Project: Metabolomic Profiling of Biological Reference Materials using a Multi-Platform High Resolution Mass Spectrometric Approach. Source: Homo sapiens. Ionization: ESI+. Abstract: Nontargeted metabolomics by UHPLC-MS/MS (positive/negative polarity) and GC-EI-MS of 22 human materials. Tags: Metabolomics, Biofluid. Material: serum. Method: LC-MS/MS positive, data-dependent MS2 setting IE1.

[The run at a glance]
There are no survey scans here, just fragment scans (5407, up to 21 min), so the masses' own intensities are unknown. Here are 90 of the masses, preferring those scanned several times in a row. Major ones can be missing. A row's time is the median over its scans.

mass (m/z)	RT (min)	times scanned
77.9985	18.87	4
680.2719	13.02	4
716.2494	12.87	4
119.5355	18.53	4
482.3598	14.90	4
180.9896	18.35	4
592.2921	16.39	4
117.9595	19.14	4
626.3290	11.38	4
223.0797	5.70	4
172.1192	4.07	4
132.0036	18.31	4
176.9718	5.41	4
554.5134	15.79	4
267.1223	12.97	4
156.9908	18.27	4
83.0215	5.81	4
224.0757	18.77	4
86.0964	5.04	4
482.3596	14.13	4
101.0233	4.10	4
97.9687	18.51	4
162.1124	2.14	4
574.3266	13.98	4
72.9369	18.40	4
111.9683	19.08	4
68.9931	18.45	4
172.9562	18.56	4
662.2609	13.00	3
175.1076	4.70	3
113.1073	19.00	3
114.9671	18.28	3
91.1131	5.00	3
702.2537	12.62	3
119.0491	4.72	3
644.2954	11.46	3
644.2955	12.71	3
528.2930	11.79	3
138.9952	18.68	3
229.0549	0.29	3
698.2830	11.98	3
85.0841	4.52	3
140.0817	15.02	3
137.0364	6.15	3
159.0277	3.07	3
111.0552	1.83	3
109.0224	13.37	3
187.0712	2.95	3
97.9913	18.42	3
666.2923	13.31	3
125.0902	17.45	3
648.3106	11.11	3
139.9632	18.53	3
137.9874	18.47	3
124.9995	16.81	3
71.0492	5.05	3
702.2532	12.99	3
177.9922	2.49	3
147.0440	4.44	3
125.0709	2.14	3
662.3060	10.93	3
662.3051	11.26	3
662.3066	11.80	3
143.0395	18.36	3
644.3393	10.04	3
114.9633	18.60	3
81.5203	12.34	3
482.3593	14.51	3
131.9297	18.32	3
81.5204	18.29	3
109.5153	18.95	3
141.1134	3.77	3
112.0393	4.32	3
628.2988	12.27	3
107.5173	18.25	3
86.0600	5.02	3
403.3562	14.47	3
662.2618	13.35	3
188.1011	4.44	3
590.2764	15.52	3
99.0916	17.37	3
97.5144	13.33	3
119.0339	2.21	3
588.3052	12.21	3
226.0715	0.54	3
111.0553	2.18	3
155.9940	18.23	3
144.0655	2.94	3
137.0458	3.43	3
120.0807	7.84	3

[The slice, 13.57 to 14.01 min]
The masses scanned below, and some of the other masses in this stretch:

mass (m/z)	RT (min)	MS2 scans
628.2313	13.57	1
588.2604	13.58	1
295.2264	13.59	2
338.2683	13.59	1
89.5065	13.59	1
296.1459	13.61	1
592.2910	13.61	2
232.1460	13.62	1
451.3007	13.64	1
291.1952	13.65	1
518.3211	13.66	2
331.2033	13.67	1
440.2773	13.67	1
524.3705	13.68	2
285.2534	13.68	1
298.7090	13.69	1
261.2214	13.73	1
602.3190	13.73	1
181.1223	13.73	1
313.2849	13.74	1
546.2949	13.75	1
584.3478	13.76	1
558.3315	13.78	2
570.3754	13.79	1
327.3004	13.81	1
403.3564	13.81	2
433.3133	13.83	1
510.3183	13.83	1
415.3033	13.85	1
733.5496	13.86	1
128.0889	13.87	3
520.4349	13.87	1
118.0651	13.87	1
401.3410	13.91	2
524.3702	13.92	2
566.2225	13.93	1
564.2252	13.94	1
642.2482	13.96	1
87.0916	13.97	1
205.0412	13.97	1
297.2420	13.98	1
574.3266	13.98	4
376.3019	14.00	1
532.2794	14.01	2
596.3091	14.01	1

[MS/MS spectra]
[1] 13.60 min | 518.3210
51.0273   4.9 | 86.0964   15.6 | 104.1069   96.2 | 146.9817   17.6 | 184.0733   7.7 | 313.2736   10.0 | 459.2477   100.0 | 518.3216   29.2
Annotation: Lipid LPC 16:0 (C24H50NO7P, [M+Na]+), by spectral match. Belongs to lysophosphatidylcholine.

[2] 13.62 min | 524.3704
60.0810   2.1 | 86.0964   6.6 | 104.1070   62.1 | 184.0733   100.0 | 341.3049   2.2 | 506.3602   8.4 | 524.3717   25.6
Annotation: [M+H]+ of LPC 18:0, C26H54NO7P (rule-based lipid annotation). Branching and the place of the chain on the backbone are not determined.

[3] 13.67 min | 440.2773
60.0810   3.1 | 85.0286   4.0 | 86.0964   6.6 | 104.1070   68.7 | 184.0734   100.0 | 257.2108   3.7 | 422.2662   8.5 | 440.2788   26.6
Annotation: lysophosphatidylcholine; LPC 12:0; C20H42NO7P; [M+H]+.

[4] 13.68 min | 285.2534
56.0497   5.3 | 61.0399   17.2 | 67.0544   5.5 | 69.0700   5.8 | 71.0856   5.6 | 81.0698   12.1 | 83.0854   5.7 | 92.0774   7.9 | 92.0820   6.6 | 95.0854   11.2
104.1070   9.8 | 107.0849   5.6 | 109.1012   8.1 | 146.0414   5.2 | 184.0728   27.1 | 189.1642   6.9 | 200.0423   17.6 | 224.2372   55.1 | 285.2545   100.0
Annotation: Small ions: 109.1012 C8H13+, 104.1070 C5H14NO+, 95.0854 C7H11+, 81.0698 C6H9+, 69.0700 C5H9+. Possible markers: 104.1070 (choline). Formula: undetermined. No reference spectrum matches.

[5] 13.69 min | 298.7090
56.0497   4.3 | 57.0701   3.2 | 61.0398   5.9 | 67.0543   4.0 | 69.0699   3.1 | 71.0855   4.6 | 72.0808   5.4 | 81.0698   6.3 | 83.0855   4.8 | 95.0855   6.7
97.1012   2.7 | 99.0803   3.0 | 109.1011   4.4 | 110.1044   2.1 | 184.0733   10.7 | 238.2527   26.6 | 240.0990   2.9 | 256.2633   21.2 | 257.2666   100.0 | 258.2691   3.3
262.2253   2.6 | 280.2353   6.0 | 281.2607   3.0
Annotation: Small ions: 95.0855 C7H11+, 81.0698 C6H9+, 72.0808 C4H10N+. Formula: undetermined. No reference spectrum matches.

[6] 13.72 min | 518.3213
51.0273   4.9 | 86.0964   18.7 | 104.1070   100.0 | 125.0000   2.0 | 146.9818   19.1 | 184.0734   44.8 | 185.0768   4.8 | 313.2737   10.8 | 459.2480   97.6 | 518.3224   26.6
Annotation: C24H50NO7P, seen as [M+Na]+: LPC 16:0. Branching and the place of the chain on the backbone are not determined.

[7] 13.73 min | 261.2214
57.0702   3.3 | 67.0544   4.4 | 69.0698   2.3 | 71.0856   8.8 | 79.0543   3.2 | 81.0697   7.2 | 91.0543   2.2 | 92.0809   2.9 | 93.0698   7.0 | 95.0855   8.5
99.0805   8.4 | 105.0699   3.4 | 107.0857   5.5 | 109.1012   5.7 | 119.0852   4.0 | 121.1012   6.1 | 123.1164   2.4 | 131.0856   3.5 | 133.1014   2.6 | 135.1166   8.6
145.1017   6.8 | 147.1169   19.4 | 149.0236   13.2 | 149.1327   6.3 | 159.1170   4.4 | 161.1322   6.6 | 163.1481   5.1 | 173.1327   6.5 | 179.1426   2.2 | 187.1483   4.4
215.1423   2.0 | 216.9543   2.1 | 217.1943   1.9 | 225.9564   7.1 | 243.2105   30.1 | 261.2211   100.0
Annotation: Neutral losses: H2O to 243.2105. Tentatively the lipid FA 18:3 (C18H30O2, [M+H-H2O]+). Estimated probability 0.52.

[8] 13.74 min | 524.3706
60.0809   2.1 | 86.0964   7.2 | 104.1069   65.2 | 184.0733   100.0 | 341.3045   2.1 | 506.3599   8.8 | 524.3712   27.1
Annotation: LPC 18:0, C26H54NO7P, [M+H]+; lysophosphatidylcholine by its class-specific fragments. Branching and the place of the chain on the backbone are not determined.

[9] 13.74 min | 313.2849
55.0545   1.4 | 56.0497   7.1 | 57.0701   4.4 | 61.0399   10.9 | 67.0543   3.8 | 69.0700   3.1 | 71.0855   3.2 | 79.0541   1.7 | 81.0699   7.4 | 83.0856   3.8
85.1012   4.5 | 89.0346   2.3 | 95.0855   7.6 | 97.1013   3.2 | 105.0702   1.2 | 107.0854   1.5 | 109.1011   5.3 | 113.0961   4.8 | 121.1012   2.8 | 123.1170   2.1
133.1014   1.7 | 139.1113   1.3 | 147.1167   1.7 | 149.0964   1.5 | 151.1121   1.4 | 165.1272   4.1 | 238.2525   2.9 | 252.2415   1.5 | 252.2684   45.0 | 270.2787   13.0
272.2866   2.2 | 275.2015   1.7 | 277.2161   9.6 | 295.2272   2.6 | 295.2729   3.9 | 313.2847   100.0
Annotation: C18H37N2O2+ fits the precursor's mass; [M+H]+ of C18H36N2O2. Structure not assigned.

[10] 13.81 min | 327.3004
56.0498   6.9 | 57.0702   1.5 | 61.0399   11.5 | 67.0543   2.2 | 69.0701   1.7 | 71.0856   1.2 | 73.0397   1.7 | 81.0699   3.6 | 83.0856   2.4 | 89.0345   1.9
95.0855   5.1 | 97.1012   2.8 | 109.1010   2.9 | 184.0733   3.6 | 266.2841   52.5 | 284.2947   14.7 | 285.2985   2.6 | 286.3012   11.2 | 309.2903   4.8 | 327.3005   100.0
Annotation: Composition C19H39N2O2+; not identified further. Estimated probability 0.99.

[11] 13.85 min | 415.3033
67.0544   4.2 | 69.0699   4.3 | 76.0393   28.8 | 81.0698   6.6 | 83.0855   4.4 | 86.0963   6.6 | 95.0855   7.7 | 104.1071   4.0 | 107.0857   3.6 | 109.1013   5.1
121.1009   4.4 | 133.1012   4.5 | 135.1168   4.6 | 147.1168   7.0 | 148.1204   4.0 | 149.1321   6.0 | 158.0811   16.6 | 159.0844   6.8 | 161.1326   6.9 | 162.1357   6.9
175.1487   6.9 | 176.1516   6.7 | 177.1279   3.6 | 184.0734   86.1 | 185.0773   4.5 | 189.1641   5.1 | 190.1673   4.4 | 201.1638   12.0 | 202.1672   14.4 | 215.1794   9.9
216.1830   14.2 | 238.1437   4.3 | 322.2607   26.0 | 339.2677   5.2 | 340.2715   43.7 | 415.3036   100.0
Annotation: Neutral losses: C2H5NO2 to 340.2715. Small ions: 161.1326 C12H17+, 158.0811 C7H12NO3+, 147.1168 C11H15+, 95.0855 C7H11+, 76.0393 C2H6NO2+. Formula: undetermined. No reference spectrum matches.

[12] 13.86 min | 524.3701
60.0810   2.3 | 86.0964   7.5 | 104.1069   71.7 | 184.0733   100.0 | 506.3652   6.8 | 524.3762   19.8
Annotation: lysophosphatidylcholine; LPC 18:0; C26H54NO7P; [M+H]+. The spectrum gives chain length, not branching or attachment site.

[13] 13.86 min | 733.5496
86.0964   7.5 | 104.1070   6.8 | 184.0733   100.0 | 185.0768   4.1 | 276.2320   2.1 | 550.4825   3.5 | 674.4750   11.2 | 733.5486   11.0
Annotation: Ion formula probably C39H78N2O8P+. Estimated probability 0.60.

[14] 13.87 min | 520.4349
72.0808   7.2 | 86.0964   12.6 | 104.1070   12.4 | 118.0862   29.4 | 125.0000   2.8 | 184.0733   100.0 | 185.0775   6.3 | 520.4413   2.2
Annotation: Small ions: 118.0862 C5H12NO2+, 104.1070 C5H14NO+, 86.0964 C5H12N+, 72.0808 C4H10N+. Formula: undetermined. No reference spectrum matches.

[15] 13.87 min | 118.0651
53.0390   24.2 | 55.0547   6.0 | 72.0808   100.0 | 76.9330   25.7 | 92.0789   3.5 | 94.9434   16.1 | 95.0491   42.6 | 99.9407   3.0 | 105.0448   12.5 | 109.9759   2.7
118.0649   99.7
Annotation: Composition C8H8N+; not identified further. Some main peaks are unassigned, so the spectrum may be mixed.

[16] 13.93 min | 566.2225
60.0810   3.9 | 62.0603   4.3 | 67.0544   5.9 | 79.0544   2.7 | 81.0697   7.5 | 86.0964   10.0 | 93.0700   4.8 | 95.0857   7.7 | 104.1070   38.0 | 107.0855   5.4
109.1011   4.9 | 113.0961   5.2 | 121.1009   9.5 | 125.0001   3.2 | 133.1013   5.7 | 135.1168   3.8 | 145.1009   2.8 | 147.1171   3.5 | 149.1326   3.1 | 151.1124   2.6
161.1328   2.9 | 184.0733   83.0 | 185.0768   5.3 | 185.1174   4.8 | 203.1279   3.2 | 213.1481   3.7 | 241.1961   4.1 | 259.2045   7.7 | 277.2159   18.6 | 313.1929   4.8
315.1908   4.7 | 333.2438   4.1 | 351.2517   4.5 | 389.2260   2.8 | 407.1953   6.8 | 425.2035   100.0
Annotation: Neutral losses: C2H8NO4P to 425.2035. Small ions: 121.1009 C9H13+, 104.1070 C5H14NO+, 95.0857 C7H11+, 86.0964 C5H12N+, 81.0697 C6H9+. Possible markers: 104.1070 (choline). Formula: undetermined. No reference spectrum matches.

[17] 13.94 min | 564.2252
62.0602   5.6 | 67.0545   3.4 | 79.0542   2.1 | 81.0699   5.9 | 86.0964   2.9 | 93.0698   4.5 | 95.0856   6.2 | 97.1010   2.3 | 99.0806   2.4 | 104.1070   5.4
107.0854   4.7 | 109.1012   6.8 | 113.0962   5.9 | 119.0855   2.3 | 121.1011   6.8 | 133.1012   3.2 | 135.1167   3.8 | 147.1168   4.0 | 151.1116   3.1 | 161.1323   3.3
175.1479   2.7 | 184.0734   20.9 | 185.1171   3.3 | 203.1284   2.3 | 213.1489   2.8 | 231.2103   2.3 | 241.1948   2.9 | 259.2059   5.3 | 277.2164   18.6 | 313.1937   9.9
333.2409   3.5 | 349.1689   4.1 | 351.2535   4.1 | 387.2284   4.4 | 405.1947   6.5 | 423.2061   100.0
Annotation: Neutral losses: C2H8NO4P to 423.2061. Small ions: 121.1011 C9H13+, 113.0962 C7H13O+, 109.1012 C8H13+, 95.0856 C7H11+, 81.0699 C6H9+. Formula: undetermined. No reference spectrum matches.

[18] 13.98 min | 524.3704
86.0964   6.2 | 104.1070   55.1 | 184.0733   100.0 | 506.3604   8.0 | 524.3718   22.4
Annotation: Level 3: LPC 18:0 | C26H54NO7P | [M+H]+. Branching and the place of the chain on the backbone are not determined.

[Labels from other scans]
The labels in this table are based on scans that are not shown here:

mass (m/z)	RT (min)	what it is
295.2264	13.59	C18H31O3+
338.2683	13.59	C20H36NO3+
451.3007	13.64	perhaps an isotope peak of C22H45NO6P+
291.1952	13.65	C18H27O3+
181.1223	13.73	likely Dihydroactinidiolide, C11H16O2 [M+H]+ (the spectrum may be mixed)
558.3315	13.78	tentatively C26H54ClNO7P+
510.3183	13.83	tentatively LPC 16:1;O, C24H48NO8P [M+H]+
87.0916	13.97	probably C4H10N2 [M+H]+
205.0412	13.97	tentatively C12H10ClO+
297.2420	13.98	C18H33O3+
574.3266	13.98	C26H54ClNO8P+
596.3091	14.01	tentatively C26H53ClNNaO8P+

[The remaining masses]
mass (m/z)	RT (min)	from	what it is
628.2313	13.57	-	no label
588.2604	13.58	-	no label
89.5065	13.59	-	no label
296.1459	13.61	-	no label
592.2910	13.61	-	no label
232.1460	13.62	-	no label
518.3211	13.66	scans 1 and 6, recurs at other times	putatively LPC 16:0, C24H50NO7P [M+Na]+ (perhaps background, or a peak's tail)
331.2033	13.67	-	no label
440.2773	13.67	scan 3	LPC 12:0, C20H42NO7P [M+H]+
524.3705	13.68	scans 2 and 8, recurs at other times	LPC 18:0, C26H54NO7P [M+H]+ (perhaps background, or a peak's tail)
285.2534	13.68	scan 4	no label
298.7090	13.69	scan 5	no label
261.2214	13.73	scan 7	tentatively FA 18:3, C18H30O2 [M+H-H2O]+
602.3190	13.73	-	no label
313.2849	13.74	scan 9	probably C18H36N2O2 [M+H]+
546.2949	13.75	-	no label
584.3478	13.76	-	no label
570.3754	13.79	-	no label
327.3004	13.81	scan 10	C19H39N2O2+
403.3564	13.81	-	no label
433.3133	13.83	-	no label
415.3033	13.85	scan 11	no label
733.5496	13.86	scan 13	tentatively C39H78N2O8P+
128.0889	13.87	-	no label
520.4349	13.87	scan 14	no label
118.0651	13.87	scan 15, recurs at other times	probably C8H8N+ (the spectrum may be mixed) (perhaps background, or a peak's tail)
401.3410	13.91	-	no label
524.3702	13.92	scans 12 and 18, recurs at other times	LPC 18:0, C26H54NO7P [M+H]+ (perhaps background, or a peak's tail)
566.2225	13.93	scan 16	no label
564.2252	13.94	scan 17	no label
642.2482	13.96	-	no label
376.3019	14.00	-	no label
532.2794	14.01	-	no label